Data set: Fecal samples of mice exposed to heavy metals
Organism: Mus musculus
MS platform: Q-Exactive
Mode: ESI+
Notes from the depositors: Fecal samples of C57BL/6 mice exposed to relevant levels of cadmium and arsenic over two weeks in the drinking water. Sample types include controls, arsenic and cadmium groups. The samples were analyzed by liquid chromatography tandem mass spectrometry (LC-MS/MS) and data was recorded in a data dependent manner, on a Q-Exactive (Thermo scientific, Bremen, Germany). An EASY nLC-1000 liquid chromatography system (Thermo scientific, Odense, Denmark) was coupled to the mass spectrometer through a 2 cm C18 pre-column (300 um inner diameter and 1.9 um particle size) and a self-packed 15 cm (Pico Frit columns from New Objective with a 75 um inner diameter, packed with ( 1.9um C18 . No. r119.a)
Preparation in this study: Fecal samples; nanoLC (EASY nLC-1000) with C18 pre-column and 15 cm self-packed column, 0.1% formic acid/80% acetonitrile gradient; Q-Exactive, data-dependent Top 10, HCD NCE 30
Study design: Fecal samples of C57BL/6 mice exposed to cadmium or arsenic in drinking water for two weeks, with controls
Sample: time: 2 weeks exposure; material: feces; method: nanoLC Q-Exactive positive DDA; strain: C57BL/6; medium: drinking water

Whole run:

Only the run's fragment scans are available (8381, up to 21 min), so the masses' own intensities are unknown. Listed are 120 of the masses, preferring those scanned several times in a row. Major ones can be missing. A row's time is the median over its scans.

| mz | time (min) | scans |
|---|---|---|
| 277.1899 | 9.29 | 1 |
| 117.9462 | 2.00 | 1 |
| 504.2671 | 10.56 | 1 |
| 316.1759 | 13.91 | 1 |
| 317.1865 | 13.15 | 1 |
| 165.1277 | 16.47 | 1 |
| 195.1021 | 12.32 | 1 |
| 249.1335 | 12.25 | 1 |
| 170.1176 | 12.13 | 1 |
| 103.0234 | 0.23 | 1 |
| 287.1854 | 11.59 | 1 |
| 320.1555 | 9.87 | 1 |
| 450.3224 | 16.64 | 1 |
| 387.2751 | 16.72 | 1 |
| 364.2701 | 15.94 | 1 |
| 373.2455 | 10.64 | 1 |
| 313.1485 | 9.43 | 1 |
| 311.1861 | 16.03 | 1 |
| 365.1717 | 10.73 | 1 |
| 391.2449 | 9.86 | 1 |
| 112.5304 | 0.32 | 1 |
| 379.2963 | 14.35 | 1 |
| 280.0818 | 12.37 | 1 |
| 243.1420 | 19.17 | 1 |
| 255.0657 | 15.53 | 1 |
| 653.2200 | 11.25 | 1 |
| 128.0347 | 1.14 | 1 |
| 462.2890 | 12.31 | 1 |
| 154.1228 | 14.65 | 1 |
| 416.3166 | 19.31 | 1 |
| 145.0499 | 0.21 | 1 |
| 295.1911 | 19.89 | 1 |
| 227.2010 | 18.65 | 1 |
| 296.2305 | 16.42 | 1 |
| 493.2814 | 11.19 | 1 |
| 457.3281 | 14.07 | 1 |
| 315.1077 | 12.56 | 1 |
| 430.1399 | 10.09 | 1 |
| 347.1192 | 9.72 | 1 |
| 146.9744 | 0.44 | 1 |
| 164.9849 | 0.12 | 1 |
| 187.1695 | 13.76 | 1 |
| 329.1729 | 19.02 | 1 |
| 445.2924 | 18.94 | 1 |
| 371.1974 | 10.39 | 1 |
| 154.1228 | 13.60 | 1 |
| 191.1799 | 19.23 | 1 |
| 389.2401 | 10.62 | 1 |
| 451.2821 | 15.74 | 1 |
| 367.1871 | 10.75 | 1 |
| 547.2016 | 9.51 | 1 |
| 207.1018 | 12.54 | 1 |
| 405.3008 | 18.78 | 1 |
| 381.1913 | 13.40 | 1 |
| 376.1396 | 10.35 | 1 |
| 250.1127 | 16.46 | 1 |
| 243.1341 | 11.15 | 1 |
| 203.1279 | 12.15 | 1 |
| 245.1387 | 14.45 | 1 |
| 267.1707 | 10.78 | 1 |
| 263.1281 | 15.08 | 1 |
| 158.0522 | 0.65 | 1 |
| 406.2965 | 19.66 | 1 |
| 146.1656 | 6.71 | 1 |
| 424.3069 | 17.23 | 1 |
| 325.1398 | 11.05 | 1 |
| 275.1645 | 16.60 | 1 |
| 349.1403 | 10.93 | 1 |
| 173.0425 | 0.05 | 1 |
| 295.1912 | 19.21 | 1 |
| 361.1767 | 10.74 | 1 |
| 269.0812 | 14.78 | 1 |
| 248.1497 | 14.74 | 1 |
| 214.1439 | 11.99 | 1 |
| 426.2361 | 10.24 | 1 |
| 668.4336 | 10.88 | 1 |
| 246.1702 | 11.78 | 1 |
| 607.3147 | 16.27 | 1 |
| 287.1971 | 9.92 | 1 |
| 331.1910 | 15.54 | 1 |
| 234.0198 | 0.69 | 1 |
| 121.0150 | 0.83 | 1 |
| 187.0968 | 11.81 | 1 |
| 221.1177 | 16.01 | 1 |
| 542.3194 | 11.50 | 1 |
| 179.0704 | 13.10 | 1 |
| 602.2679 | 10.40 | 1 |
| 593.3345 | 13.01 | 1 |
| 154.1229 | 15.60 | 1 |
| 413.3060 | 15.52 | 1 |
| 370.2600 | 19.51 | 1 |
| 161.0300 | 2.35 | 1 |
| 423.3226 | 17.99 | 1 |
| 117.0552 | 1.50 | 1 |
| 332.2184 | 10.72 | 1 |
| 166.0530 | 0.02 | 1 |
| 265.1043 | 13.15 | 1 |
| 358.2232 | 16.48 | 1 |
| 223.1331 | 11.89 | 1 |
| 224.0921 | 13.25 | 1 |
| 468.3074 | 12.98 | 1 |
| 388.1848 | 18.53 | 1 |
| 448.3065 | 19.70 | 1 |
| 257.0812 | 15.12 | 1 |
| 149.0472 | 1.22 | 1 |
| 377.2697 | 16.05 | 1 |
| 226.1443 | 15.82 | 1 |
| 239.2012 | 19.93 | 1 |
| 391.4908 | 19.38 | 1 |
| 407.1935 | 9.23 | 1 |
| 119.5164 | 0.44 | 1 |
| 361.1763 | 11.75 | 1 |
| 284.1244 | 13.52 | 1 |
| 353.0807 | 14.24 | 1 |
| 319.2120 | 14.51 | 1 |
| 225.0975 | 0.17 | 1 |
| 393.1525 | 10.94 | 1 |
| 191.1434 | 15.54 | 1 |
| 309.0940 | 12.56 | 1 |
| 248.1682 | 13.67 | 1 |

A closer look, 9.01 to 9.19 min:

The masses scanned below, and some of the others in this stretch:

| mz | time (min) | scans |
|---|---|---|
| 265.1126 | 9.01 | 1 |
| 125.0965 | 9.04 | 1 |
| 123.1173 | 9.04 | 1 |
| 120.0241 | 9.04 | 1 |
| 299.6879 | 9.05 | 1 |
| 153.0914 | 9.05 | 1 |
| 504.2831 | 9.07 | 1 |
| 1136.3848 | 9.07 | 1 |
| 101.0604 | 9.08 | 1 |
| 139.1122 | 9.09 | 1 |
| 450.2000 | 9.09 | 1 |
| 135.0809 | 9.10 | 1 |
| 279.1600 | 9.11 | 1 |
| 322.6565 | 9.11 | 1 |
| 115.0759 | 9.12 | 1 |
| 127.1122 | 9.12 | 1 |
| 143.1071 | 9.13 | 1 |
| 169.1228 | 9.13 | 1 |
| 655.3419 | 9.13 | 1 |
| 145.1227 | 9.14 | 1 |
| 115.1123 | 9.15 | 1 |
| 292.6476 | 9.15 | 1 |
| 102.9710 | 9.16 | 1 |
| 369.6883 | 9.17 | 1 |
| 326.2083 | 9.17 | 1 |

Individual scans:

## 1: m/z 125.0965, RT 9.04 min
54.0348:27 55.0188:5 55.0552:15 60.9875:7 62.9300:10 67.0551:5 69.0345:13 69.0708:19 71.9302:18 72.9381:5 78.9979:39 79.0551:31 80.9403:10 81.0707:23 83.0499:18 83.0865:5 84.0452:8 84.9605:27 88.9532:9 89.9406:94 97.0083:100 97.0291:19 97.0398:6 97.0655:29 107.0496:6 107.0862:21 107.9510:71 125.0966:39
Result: Best ion formula, uncertain: C8H13O+. This spectrum alone may not be enough to confirm it. Some main peaks are unassigned, so the spectrum may be mixed.

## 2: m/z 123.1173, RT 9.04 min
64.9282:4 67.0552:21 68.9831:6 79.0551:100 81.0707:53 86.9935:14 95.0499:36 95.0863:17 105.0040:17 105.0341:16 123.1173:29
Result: The ion is C9H15+. Another ion of the same compound would help confirm this. Confidence 0.93.
Peak formulas, by exact mass:
- m/z 67.0552 C5H7+
- m/z 79.0551 C6H7+
- m/z 81.0707 C6H9+
- m/z 95.0863 C7H11+
- m/z 123.1173 C9H15+ precursor

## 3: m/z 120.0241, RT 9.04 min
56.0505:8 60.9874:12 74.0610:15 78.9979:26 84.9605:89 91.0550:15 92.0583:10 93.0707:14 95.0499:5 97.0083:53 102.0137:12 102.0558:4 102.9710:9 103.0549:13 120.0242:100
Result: Neutral losses: H2O to 102.0137.

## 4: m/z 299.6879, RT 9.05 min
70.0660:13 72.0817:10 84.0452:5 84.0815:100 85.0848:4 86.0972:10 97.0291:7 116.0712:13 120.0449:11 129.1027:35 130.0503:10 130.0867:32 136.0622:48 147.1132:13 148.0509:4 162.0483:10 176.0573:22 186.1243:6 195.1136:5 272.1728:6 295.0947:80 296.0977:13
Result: By mass alone: 97.0291 C5H5O2+, 86.0972 C5H12N+, 84.0815 C5H10N+, 84.0452 C4H6NO+, 72.0817 C4H10N+, 70.0660 C4H8N+.

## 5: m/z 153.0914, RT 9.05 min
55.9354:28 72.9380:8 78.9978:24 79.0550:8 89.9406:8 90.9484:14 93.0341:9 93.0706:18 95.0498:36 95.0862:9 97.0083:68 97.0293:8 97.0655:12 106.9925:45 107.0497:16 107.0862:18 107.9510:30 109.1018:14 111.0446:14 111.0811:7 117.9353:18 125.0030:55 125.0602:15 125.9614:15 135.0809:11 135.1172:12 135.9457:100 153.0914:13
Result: The ion is C9H13O2+. This scan alone may not settle the call. Some main peaks are unassigned, so the spectrum may be mixed.

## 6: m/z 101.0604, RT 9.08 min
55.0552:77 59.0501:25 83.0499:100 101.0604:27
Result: Likely formula C5H8O2 ([M+H]+, ion C5H9O2+). Confidence 0.95. Likely class: Lactones.
Chance of each structure for C5H8O2 [M+H]+:
- 5-valerolactone, O=C1CCCCO1 47%
- pent-2-enoic acid, CCC=CC(=O)O 9%
- 4-ethyloxetan-2-one, CCC1CC(=O)O1 5%
- not listed 39%
Peak formulas, by exact mass:
- m/z 55.0552 C4H7+
- m/z 59.0501 C3H7O+
- m/z 83.0499 C5H7O+
- m/z 101.0604 C5H9O2+ precursor

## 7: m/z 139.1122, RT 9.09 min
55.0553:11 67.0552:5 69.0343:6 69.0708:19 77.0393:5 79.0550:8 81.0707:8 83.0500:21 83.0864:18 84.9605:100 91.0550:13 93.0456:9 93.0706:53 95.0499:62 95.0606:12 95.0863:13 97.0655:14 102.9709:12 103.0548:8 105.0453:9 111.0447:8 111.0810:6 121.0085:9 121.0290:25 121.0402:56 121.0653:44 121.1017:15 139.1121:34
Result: The ion is C9H15O+.

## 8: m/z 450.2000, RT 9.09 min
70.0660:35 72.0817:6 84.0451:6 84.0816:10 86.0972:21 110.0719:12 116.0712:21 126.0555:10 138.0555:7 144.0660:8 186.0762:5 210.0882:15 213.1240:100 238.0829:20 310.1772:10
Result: By mass alone: 144.0660 C6H10NO3+, 138.0555 C7H8NO2+, 126.0555 C6H8NO2+, 116.0712 C5H10NO2+, 110.0719 C5H8N3+, 86.0972 C5H12N+, 84.0816 C5H10N+, 84.0451 C4H6NO+, 72.0817 C4H10N+, 70.0660 C4H8N+.

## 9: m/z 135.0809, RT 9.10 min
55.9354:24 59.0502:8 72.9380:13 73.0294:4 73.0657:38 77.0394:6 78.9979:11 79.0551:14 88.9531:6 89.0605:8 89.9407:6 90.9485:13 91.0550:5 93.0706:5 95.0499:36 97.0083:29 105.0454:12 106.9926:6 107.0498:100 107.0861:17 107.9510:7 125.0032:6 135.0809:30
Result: The ion is C9H11O+. Confidence 1.00.
Peak formulas, by exact mass:
- m/z 59.0502 C3H7O+
- m/z 77.0394 C6H5+
- m/z 79.0551 C6H7+
- m/z 91.0550 C7H7+
- m/z 93.0706 C7H9+
- m/z 95.0499 C6H7O+
- m/z 107.0498 C7H7O+
- m/z 107.0861 C8H11+
- m/z 135.0809 C9H11O+ precursor

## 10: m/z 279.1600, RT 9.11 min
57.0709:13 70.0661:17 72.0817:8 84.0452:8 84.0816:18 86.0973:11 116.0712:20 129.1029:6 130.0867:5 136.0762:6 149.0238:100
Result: By mass alone: 130.0867 C6H12NO2+, 129.1029 C6H13N2O+, 116.0712 C5H10NO2+, 86.0973 C5H12N+, 84.0816 C5H10N+, 84.0452 C4H6NO+, 72.0817 C4H10N+, 70.0661 C4H8N+.

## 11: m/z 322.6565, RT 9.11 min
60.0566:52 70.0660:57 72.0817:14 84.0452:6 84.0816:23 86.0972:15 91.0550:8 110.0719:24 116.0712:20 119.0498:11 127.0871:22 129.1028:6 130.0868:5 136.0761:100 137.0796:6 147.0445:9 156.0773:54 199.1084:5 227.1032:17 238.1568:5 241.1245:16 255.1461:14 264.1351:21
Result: By mass alone: 116.0712 C5H10NO2+, 110.0719 C5H8N3+, 91.0550 C7H7+, 86.0972 C5H12N+, 84.0816 C5H10N+, 84.0452 C4H6NO+, 72.0817 C4H10N+, 70.0660 C4H8N+.

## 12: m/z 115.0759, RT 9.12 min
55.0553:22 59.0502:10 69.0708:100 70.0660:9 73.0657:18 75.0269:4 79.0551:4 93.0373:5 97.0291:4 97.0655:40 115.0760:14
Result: Likely formula C6H10O2 ([M+H]+, ion C6H11O2+). Confidence 0.99.
Peak formulas, by exact mass:
- m/z 55.0553 C4H7+
- m/z 59.0502 C3H7O+
- m/z 69.0708 C5H9+
- m/z 73.0657 C4H9O+
- m/z 79.0551 C6H7+
- m/z 97.0655 C6H9O+
- m/z 115.0760 C6H11O2+ precursor

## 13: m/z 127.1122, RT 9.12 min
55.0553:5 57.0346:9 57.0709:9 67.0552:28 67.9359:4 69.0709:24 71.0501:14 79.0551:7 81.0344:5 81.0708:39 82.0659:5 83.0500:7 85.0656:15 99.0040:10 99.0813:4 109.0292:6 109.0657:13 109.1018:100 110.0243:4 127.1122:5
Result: The ion is C8H15O+. Confidence 1.00.
Peak formulas, by exact mass:
- m/z 55.0553 C4H7+
- m/z 57.0346 C3H5O+
- m/z 57.0709 C4H9+
- m/z 67.0552 C5H7+
- m/z 69.0709 C5H9+
- m/z 71.0501 C4H7O+
- m/z 79.0551 C6H7+
- m/z 81.0708 C6H9+
- m/z 83.0500 C5H7O+
- m/z 85.0656 C5H9O+
- m/z 99.0813 C6H11O+
- m/z 109.1018 C8H13+
- m/z 127.1122 C8H15O+ precursor

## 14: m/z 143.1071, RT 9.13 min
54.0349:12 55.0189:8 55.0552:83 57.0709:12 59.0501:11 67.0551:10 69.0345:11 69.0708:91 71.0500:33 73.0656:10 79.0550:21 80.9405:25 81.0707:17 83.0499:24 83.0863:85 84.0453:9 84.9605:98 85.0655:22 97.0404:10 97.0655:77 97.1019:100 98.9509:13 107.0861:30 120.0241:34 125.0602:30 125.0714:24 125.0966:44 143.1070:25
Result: Likely formula C8H14O2 ([M+H]+, ion C8H15O2+). Confidence 0.83.
Peak formulas, by exact mass:
- m/z 55.0189 C3H3O+
- m/z 55.0552 C4H7+
- m/z 57.0709 C4H9+
- m/z 59.0501 C3H7O+
- m/z 67.0551 C5H7+
- m/z 69.0345 C4H5O+
- m/z 69.0708 C5H9+
- m/z 71.0500 C4H7O+
- m/z 73.0656 C4H9O+
- m/z 79.0550 C6H7+
- m/z 81.0707 C6H9+
- m/z 83.0499 C5H7O+
- m/z 83.0863 C6H11+
- m/z 85.0655 C5H9O+
- m/z 97.0655 C6H9O+
- m/z 97.1019 C7H13+
- m/z 107.0861 C8H11+
- m/z 125.0966 C8H13O+
- m/z 143.1070 C8H15O2+ precursor

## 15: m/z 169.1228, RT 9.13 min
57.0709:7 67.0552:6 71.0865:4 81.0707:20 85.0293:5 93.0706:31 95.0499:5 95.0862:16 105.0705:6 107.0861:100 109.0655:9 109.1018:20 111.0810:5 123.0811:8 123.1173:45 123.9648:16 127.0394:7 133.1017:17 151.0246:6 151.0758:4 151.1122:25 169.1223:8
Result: Likely formula C10H16O2 ([M+H]+, ion C10H17O2+). Confidence 0.98.
Peak formulas, by exact mass:
- m/z 57.0709 C4H9+
- m/z 67.0552 C5H7+
- m/z 71.0865 C5H11+
- m/z 81.0707 C6H9+
- m/z 85.0293 C4H5O2+
- m/z 93.0706 C7H9+
- m/z 95.0499 C6H7O+
- m/z 95.0862 C7H11+
- m/z 105.0705 C8H9+
- m/z 107.0861 C8H11+
- m/z 109.0655 C7H9O+
- m/z 109.1018 C8H13+
- m/z 111.0810 C7H11O+
- m/z 123.0811 C8H11O+
- m/z 123.1173 C9H15+
- m/z 133.1017 C10H13+
- m/z 151.1122 C10H15O+
- m/z 169.1223 C10H17O2+ precursor

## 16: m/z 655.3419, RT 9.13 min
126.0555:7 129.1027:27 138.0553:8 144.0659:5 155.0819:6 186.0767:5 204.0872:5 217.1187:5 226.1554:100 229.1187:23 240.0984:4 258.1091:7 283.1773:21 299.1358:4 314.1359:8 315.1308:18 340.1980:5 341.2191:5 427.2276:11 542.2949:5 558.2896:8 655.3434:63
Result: Likely formula C28H46N8O10 ([M+H]+, ion C28H47N8O10+). Confidence 0.90. Likely class: Polypeptides.
Chance of each structure for C28H46N8O10 [M+H]+:
- CC(=O)NC(C)C(=O)NC(CO)C(=O)NCC(=O)NCC(=O)N1CCCC1C(=O)NC(CCCCN)C(=O)N1CCCC1C(=O)O (in silico) 20%
- not listed 80%
Peak formulas, by exact mass:
- m/z 126.0555 C6H8NO2+
- m/z 129.1027 C6H13N2O+
- m/z 138.0553 C7H8NO2+
- m/z 144.0659 C6H10NO3+
- m/z 155.0819 C7H11N2O2+
- m/z 186.0767 C8H12NO4+
- m/z 204.0872 C8H14NO5+
- m/z 217.1187 C9H17N2O4+
- m/z 226.1554 C11H20N3O2+
- m/z 229.1187 C10H17N2O4+
- m/z 240.0984 C10H14N3O4+
- m/z 258.1091 C10H16N3O5+
- m/z 314.1359 C13H20N3O6+
- m/z 340.1980 C14H30NO8+
- m/z 427.2276 C13H31N8O8+
- m/z 542.2949 C23H40N7O8+
- m/z 558.2896 C23H40N7O9+
- m/z 655.3434 C28H47N8O10+ precursor

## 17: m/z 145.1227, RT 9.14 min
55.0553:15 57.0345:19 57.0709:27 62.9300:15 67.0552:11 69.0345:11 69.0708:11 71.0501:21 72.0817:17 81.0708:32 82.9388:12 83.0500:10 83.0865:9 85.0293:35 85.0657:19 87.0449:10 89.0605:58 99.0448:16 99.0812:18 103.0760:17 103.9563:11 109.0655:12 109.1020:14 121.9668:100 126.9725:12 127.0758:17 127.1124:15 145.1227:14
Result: Likely formula C8H16O2 ([M+H]+, ion C8H17O2+). Confidence 0.96.
Chance of each structure for C8H16O2 [M+H]+:
- octanoate, CCCCCCCC(=O)O 25%
- 5-Methylheptanoic acid, CCC(C)CCCC(=O)O 5%
- not listed 70%
Peak formulas, by exact mass:
- m/z 55.0553 C4H7+
- m/z 57.0345 C3H5O+
- m/z 57.0709 C4H9+
- m/z 67.0552 C5H7+
- m/z 69.0345 C4H5O+
- m/z 69.0708 C5H9+
- m/z 71.0501 C4H7O+
- m/z 81.0708 C6H9+
- m/z 83.0500 C5H7O+
- m/z 83.0865 C6H11+
- m/z 85.0657 C5H9O+
- m/z 87.0449 C4H7O2+
- m/z 99.0812 C6H11O+
- m/z 103.0760 C5H11O2+
- m/z 109.1020 C8H13+
- m/z 127.1124 C8H15O+
- m/z 145.1227 C8H17O2+ precursor

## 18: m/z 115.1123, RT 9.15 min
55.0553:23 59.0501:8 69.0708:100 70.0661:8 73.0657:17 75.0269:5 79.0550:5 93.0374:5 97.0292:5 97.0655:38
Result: Likely formula C7H14O ([M+H]+, ion C7H15O+). Confidence 0.94. Likely class: Organooxygen compounds.
Peak formulas, by exact mass:
- m/z 55.0553 C4H7+
- m/z 59.0501 C3H7O+
- m/z 69.0708 C5H9+
- m/z 73.0657 C4H9O+

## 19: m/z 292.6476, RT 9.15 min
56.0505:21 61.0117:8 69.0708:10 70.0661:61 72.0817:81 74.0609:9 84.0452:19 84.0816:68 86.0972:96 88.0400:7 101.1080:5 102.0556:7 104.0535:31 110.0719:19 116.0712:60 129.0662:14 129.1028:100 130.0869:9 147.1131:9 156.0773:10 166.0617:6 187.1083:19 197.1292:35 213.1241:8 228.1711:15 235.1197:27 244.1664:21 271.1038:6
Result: By mass alone: 88.0400 C3H6NO2+, 86.0972 C5H12N+, 84.0816 C5H10N+, 84.0452 C4H6NO+, 74.0609 C3H8NO+, 72.0817 C4H10N+, 70.0661 C4H8N+, 69.0708 C5H9+.

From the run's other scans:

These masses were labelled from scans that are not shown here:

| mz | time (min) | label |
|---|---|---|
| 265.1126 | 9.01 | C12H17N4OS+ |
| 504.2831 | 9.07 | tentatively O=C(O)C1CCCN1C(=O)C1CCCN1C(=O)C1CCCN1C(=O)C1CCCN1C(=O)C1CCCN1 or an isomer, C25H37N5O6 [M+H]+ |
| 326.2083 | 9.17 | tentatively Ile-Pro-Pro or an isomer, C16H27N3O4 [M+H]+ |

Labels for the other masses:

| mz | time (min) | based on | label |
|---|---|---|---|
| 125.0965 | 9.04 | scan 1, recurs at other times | tentatively C8H13O+ (the spectrum may be mixed) (perhaps background, or a peak's tail) |
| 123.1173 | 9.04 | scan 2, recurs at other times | probably C9H15+ (perhaps background, or a peak's tail) |
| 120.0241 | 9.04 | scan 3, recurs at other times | unassigned (perhaps background, or a peak's tail) |
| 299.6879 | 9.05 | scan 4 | unassigned |
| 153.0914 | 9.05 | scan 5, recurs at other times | probably C9H13O2+ (the spectrum may be mixed) (perhaps background, or a peak's tail) |
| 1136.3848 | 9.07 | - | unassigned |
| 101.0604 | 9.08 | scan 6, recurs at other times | probably C5H8O2 [M+H]+ (perhaps background, or a peak's tail) |
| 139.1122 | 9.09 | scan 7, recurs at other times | probably C9H15O+ (perhaps background, or a peak's tail) |
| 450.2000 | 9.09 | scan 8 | unassigned |
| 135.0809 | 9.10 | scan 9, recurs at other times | C9H11O+ (perhaps background, or a peak's tail) |
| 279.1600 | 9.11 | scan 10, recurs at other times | unassigned (perhaps background, or a peak's tail) |
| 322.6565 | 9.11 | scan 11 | unassigned |
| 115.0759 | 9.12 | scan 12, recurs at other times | probably C6H10O2 [M+H]+ (perhaps background, or a peak's tail) |
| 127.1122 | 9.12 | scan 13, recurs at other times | C8H15O+ (perhaps background, or a peak's tail) |
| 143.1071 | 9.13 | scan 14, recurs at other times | probably C8H14O2 [M+H]+ (perhaps background, or a peak's tail) |
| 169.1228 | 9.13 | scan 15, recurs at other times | probably C10H16O2 [M+H]+ (perhaps background, or a peak's tail) |
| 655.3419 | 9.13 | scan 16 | probably C28H46N8O10 [M+H]+ |
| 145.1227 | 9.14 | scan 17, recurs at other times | probably C8H16O2 [M+H]+ (perhaps background, or a peak's tail) |
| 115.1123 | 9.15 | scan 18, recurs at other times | probably C7H14O [M+H]+ (perhaps background, or a peak's tail) |
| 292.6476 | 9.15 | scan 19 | unassigned |
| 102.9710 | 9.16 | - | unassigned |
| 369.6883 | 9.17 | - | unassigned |